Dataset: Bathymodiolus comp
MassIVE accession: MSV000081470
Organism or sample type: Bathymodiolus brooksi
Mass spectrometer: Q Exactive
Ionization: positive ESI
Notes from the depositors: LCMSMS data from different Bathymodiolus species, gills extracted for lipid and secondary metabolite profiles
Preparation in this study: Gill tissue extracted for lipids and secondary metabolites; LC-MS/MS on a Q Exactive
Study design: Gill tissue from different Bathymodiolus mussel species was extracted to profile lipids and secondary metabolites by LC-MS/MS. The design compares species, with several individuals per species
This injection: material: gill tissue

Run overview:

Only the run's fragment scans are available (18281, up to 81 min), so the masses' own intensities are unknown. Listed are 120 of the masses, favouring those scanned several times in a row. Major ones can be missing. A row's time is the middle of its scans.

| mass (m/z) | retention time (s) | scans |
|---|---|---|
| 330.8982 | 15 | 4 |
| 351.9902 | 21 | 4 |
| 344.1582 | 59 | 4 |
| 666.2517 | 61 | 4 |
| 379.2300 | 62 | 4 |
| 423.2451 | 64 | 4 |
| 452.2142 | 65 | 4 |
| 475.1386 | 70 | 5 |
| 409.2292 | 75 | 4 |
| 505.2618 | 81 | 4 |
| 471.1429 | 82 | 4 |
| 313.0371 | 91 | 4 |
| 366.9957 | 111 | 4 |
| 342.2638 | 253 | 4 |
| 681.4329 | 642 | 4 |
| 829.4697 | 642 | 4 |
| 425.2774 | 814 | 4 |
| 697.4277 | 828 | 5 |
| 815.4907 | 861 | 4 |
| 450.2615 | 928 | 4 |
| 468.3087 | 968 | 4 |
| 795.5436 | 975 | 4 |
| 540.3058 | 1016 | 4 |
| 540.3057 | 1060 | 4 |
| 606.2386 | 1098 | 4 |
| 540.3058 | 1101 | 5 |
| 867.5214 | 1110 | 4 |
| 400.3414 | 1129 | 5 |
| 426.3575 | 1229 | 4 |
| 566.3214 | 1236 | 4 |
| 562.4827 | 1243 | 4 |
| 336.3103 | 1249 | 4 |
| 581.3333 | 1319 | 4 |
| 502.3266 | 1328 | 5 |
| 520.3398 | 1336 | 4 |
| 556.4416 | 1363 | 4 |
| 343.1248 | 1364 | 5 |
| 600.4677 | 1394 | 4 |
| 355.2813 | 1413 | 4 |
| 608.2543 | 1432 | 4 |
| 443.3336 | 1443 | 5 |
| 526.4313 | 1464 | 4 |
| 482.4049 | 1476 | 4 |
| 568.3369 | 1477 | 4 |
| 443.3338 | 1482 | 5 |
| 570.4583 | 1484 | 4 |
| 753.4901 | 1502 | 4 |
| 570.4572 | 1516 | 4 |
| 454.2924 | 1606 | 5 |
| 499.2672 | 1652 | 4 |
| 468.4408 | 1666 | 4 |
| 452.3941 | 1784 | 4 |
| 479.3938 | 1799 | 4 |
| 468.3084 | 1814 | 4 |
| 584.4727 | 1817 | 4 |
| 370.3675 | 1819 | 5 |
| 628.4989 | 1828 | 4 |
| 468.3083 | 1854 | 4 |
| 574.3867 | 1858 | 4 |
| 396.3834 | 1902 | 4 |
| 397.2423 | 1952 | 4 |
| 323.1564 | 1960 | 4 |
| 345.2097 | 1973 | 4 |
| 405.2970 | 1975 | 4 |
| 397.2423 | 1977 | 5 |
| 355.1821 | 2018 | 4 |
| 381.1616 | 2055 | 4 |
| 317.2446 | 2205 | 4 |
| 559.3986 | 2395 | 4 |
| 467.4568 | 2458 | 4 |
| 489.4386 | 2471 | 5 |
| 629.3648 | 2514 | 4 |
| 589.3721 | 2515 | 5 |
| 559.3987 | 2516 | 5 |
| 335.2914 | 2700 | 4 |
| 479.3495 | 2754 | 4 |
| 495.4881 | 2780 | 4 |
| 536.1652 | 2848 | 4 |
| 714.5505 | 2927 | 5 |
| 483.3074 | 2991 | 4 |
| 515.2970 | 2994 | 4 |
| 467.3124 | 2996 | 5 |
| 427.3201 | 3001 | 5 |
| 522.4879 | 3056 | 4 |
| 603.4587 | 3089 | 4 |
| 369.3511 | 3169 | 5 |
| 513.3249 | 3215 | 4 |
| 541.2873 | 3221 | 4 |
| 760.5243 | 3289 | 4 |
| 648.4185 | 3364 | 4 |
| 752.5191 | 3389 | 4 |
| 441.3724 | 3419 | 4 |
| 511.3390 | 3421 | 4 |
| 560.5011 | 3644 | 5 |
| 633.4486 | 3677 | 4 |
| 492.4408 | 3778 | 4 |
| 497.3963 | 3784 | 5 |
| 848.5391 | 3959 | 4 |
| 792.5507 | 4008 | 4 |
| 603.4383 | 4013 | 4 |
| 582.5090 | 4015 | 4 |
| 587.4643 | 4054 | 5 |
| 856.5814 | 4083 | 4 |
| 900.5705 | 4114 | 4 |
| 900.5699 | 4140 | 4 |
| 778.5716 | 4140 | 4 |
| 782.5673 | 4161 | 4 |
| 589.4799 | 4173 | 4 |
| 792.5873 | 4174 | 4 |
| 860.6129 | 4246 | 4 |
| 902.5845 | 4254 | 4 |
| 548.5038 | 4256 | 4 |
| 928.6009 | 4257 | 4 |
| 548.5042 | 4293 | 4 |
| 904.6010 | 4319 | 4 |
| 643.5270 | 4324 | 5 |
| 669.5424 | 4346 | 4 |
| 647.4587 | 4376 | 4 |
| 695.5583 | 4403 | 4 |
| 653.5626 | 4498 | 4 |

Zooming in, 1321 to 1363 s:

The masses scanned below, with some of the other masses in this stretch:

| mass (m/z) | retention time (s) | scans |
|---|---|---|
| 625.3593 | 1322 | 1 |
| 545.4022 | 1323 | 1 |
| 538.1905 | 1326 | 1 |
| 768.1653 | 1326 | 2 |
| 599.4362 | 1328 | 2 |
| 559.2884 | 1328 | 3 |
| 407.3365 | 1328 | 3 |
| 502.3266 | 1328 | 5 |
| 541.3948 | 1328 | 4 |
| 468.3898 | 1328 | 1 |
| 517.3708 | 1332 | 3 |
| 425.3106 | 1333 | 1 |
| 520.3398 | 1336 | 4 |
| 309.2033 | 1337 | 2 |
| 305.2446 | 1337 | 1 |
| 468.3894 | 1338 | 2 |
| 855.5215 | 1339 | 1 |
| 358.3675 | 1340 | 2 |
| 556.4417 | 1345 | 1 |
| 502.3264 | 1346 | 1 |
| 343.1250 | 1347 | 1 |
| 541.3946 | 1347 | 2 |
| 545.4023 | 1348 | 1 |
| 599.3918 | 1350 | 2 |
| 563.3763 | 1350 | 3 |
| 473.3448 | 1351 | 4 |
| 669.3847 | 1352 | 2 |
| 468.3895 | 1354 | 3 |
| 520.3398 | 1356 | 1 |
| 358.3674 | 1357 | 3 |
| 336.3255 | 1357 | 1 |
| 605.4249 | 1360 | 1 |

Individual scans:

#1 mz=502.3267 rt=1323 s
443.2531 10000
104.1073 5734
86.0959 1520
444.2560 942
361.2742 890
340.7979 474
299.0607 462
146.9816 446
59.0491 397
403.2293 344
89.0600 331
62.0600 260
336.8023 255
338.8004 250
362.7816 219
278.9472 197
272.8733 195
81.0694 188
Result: The ion is C24H50NNaO6P+.

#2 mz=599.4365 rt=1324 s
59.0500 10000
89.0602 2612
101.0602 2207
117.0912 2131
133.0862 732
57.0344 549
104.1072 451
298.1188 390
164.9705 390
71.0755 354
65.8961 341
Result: Tentatively CC(O)COC(C)COC(C)COC(C)COC(C)COCC(C)OCC(C)OCC(C)OCC(C)OCC(C)O or a related isomer (C30H62O11, [M+H]+). Likely class: Organooxygen compounds.
Fragment ions: 57.0344 C3H5O+; 59.0500 C3H7O+; 89.0602 C4H9O2+; 101.0602 C5H9O2+; 117.0912 C6H13O2+; 133.0862 C6H13O3+

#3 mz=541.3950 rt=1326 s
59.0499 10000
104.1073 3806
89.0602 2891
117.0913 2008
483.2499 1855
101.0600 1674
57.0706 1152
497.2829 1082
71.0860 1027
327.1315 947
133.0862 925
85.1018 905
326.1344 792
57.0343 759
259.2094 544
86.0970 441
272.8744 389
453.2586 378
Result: [M+H]+ of C27H56O10; probably PPG (9), CC(O)COC(C)COC(C)COC(C)COC(C)COC(C)COC(C)COC(C)COC(C)CO or a near isomer. Likely class: Organooxygen compounds.
Possible structures for C27H56O10 [M+H]+ (probability): PPG (9), CC(O)COC(C)COC(C)COC(C)COC(C)COC(C)COC(C)COC(C)COC(C)CO 34%; not listed 66%
Fragment ions: 57.0343 C3H5O+; 57.0706 C4H9+; 59.0499 C3H7O+; 71.0860 C5H11+; 85.1018 C6H13+; 89.0602 C4H9O2+; 101.0600 C5H9O2+; 117.0913 C6H13O2+; 133.0862 C6H13O3+

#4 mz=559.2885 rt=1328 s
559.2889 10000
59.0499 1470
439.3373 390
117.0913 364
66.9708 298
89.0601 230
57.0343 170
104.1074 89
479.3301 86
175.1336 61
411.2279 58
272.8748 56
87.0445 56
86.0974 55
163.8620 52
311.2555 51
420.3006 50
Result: Low-mass fragments fit 117.0913 C6H13O2+, 104.1074 C5H14NO+, 89.0601 C4H9O2+.

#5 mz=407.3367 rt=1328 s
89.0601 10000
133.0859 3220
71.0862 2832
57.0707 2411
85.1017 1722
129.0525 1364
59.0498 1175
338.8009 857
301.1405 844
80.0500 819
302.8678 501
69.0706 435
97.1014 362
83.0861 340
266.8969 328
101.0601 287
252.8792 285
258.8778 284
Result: Ion C22H47O6+, likely [M+H]+ of C22H46O6; structure open.
Fragment ions: 57.0707 C4H9+; 59.0498 C3H7O+; 69.0706 C5H9+; 71.0862 C5H11+; 85.1017 C6H13+

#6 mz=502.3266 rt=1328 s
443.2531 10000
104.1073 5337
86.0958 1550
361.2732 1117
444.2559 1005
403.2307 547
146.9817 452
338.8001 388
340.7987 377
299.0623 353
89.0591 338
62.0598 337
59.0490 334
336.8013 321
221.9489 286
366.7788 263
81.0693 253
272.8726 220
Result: The ion is C24H50NNaO6P+.

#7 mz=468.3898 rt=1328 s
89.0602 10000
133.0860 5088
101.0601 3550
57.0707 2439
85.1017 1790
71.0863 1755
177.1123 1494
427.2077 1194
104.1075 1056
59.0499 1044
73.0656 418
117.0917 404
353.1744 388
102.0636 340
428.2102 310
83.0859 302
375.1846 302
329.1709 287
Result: Tentatively Hexaethylene glycol monododecyl ether, CCCCCCCCCCCCOCCOCCOCCOCCOCCOCCO or a related isomer (C24H50O7, [M+NH4]+). Likely class: Organooxygen compounds.
Fragment ions: 57.0707 C4H9+; 59.0499 C3H7O+; 71.0863 C5H11+; 73.0656 C4H9O+; 85.1017 C6H13+; 101.0601 C5H9O2+; 117.0917 C6H13O2+

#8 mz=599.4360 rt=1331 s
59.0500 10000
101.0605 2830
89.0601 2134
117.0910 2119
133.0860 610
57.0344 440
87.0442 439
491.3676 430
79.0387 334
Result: Tentatively CC(O)COC(C)COC(C)COC(C)COC(C)COCC(C)OCC(C)OCC(C)OCC(C)OCC(C)O or a related isomer (C30H62O11, [M+H]+). Likely class: Organooxygen compounds.
Fragment ions: 57.0344 C3H5O+; 59.0500 C3H7O+; 87.0442 C4H7O2+; 89.0601 C4H9O2+; 101.0605 C5H9O2+; 117.0910 C6H13O2+; 133.0860 C6H13O3+

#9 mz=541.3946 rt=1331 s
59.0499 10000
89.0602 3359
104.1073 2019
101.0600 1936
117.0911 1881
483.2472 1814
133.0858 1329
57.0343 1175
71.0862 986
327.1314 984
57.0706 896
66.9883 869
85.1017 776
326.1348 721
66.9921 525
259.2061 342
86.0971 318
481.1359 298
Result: [M+H]+ of C27H56O10; probably PPG (9), CC(O)COC(C)COC(C)COC(C)COC(C)COC(C)COC(C)COC(C)COC(C)CO or a near isomer. Likely class: Organooxygen compounds.
Possible structures for C27H56O10 [M+H]+ (probability): PPG (9), CC(O)COC(C)COC(C)COC(C)COC(C)COC(C)COC(C)COC(C)COC(C)CO 35%; not listed 65%
Fragment ions: 57.0343 C3H5O+; 57.0706 C4H9+; 59.0499 C3H7O+; 71.0862 C5H11+; 85.1017 C6H13+; 89.0602 C4H9O2+; 101.0600 C5H9O2+; 117.0911 C6H13O2+; 133.0858 C6H13O3+

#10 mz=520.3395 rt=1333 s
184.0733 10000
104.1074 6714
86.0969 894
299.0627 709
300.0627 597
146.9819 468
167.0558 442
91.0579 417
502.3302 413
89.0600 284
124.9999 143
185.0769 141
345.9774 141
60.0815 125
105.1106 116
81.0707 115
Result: Ion C26H51NO7P+, likely [M+H]+ of C26H50NO7P; structure open.
Fragment ions: 86.0969 C5H12N+; 104.1074 C5H14NO+; 184.0733 C5H15NO4P+; 502.3302 C26H49NO6P+ loss of H2O

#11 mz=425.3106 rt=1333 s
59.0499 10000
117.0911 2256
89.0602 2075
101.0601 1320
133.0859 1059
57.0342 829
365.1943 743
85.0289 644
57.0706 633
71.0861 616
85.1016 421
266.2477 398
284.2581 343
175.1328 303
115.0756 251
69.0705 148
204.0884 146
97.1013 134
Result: Tentatively PPG (7), CC(O)COC(C)COC(C)COC(C)COC(C)COC(C)COC(C)CO (C21H44O8, [M+H]+).
Possible structures for C21H44O8 [M+H]+ (probability): PPG (7), CC(O)COC(C)COC(C)COC(C)COC(C)COC(C)COC(C)CO 70%; not listed 30%
Fragment ions: 57.0342 C3H5O+; 57.0706 C4H9+; 59.0499 C3H7O+; 71.0861 C5H11+; 85.0289 C4H5O2+; 85.1016 C6H13+; 89.0602 C4H9O2+; 101.0601 C5H9O2+; 117.0911 C6H13O2+; 133.0859 C6H13O3+

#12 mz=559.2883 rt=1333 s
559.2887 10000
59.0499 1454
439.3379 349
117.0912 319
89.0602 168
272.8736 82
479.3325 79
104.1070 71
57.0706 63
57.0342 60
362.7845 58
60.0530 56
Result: Low-mass fragments fit 117.0912 C6H13O2+, 89.0602 C4H9O2+.

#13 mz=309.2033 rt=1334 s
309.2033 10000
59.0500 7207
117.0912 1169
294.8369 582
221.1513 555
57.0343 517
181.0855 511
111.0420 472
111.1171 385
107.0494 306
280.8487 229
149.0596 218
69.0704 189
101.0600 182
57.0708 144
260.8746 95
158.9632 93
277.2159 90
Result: Tentatively 2,2,4-Trimethyl-1,3-pentadienol diisobutyrate, CC(C)C(=O)OCC(C)(C)C(OC(=O)C(C)C)C(C)C (C16H30O4, [M+Na]+).
Possible structures for C16H30O4 [M+Na]+ (probability): 2,2,4-Trimethyl-1,3-pentadienol diisobutyrate, CC(C)C(=O)OCC(C)(C)C(OC(=O)C(C)C)C(C)C 52%; not listed 48%
Fragment ions: 57.0343 C3H5O+; 59.0500 C3H7O+; 107.0494 C7H7O+; 111.0420 C4H8NaO2+; 111.1171 C8H15+; 117.0912 C6H13O2+; 221.1513 C12H22NaO2+ loss of C4H8O2; 309.2033 C16H30NaO4+ (precursor)

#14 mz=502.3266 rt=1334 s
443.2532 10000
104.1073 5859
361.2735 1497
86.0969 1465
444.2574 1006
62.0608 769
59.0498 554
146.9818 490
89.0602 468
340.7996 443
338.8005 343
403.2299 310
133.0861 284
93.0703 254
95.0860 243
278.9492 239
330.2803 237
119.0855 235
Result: Ion C24H50NNaO6P+, likely [M+Na]+ of C24H50NO6P; structure open.
Fragment ions: 59.0498 C3H7O+; 62.0608 C2H8NO+; 86.0969 C5H12N+; 104.1073 C5H14NO+; 146.9818 C2H5NaO4P+; 443.2532 C21H41NaO6P+ loss of C3H9N

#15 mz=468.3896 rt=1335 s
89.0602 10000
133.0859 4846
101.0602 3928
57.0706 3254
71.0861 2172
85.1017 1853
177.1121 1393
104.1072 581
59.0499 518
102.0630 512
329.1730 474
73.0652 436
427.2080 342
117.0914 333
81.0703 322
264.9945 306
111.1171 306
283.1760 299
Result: Tentatively Hexaethylene glycol monododecyl ether, CCCCCCCCCCCCOCCOCCOCCOCCOCCOCCO or a related isomer (C24H50O7, [M+NH4]+). Likely class: Organooxygen compounds.
Fragment ions: 57.0706 C4H9+; 59.0499 C3H7O+; 71.0861 C5H11+; 73.0652 C4H9O+; 85.1017 C6H13+; 101.0602 C5H9O2+

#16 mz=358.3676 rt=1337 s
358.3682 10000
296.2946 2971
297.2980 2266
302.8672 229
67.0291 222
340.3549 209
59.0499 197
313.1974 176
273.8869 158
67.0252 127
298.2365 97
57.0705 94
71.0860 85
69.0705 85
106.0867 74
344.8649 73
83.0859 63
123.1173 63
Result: The ion is C22H48NO2+.

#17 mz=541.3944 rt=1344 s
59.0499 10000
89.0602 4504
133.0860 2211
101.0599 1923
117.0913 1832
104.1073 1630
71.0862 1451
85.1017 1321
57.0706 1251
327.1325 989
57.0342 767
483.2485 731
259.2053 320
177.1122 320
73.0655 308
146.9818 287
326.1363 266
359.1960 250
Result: [M+H]+ of C27H56O10; probably PPG (9), CC(O)COC(C)COC(C)COC(C)COC(C)COC(C)COC(C)COC(C)COC(C)CO or a near isomer.
Possible structures for C27H56O10 [M+H]+ (probability): PPG (9), CC(O)COC(C)COC(C)COC(C)COC(C)COC(C)COC(C)COC(C)COC(C)CO 35%; not listed 65%
Fragment ions: 57.0342 C3H5O+; 57.0706 C4H9+; 59.0499 C3H7O+; 71.0862 C5H11+; 85.1017 C6H13+; 89.0602 C4H9O2+; 101.0599 C5H9O2+; 117.0913 C6H13O2+; 133.0860 C6H13O3+

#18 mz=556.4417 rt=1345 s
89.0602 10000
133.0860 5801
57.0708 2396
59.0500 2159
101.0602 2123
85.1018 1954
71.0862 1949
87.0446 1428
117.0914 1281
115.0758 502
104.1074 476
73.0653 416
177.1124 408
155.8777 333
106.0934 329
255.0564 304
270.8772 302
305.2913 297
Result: [M+NH4]+ of C28H58O9; probably Octaethylene glycol monododecyl ether, CCCCCCCCCCCCOCCOCCOCCOCCOCCOCCOCCOCCO or a near isomer. Likely class: Organooxygen compounds.
Fragment ions: 57.0708 C4H9+; 59.0500 C3H7O+; 71.0862 C5H11+; 73.0653 C4H9O+; 85.1018 C6H13+; 87.0446 C4H7O2+; 89.0602 C4H9O2+; 101.0602 C5H9O2+; 115.0758 C6H11O2+; 117.0914 C6H13O2+; 133.0860 C6H13O3+; 177.1124 C8H17O4+

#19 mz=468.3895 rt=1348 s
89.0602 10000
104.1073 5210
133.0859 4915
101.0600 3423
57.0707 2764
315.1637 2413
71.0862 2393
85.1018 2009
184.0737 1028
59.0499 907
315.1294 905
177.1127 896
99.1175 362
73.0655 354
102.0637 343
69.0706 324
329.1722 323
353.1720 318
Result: Ion formula probably C24H54NO7+. Likely class: Organooxygen compounds.
Fragment ions: 57.0707 C4H9+; 59.0499 C3H7O+; 71.0862 C5H11+; 85.1018 C6H13+; 101.0600 C5H9O2+

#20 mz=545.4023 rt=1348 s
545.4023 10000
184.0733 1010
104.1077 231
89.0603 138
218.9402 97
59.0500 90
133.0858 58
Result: Low-mass fragments fit 104.1077 C5H14NO+, 89.0603 C4H9O2+.

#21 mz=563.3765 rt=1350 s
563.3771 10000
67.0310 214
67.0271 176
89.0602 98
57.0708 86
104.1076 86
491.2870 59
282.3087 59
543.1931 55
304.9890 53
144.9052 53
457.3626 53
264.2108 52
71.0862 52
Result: The ion is C27H56NaO10+. This ion alone may not settle the call.

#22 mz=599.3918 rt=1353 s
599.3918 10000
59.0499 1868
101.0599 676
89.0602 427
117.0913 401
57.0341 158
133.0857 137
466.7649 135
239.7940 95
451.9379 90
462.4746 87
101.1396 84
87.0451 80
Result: Low-mass fragments fit 117.0913 C6H13O2+, 101.0599 C5H9O2+, 89.0602 C4H9O2+, 57.0341 C3H5O+.

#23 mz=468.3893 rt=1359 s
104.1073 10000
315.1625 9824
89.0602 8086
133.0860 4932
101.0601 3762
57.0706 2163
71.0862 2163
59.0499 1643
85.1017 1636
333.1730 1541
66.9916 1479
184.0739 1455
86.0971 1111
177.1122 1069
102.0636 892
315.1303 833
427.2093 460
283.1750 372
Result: Ion formula probably C24H54NO7+. Likely class: Organooxygen compounds.
Fragment ions: 57.0706 C4H9+; 59.0499 C3H7O+; 71.0862 C5H11+; 85.1017 C6H13+; 101.0601 C5H9O2+

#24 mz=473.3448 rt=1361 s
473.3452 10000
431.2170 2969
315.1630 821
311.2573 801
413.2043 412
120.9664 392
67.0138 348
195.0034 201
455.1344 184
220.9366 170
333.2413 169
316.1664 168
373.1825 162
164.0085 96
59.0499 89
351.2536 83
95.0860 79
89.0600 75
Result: Ion formula probably C24H50NaO7+. This ion alone may not settle the call.

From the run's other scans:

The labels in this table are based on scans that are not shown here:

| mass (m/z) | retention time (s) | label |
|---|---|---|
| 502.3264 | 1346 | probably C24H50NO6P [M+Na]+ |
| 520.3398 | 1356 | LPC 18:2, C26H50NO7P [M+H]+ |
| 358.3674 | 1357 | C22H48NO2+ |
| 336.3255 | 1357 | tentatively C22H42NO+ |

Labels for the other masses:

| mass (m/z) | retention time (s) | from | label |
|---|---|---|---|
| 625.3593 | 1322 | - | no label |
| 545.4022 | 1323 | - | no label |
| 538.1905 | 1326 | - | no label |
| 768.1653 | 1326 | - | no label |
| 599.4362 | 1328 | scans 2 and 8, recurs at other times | tentatively CC(O)COC(C)COC(C)COC(C)COC(C)COCC(C)OCC(C)OCC(C)OCC(C)OCC(C)O or an isomer, C30H62O11 [M+H]+, usually a lab contaminant (perhaps background, or a peak's tail) |
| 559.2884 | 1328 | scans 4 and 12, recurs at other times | no label (perhaps background, or a peak's tail) |
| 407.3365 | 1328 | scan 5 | probably C22H46O6 [M+H]+ |
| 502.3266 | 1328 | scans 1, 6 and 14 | probably C24H50NO6P [M+Na]+ |
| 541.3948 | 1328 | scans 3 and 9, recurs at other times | likely PPG (9) or an isomer, C27H56O10 [M+H]+, usually a lab contaminant (perhaps background, or a peak's tail) |
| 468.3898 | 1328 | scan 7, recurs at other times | tentatively Hexaethylene glycol monododecyl ether or an isomer, C24H50O7 [M+NH4]+, usually a lab contaminant (perhaps background, or a peak's tail) |
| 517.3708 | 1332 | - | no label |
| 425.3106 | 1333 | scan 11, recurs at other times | tentatively PPG (7), C21H44O8 [M+H]+, usually a lab contaminant (perhaps background, or a peak's tail) |
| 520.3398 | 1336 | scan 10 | probably C26H50NO7P [M+H]+ |
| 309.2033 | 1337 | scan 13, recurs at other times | tentatively 2,2,4-Trimethyl-1,3-pentadienol diisobutyrate, C16H30O4 [M+Na]+, usually a lab contaminant (perhaps background, or a peak's tail) |
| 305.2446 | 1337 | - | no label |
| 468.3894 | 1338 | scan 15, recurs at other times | tentatively Hexaethylene glycol monododecyl ether or an isomer, C24H50O7 [M+NH4]+, usually a lab contaminant (perhaps background, or a peak's tail) |
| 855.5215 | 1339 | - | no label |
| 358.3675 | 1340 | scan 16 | probably C22H48NO2+ |
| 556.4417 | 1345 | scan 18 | likely Octaethylene glycol monododecyl ether or an isomer, C28H58O9 [M+NH4]+, usually a lab contaminant |
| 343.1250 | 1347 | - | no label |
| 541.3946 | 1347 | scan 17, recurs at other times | likely PPG (9) or an isomer, C27H56O10 [M+H]+, usually a lab contaminant (perhaps background, or a peak's tail) |
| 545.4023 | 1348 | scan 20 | no label |
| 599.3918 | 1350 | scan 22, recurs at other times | no label (perhaps background, or a peak's tail) |
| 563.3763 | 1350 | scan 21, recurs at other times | probably C27H56NaO10+ (perhaps background, or a peak's tail) |
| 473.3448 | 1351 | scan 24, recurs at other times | tentatively C24H50NaO7+ (perhaps background, or a peak's tail) |
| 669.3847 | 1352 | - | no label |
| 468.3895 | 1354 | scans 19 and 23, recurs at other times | tentatively C24H54NO7+ (perhaps background, or a peak's tail) |
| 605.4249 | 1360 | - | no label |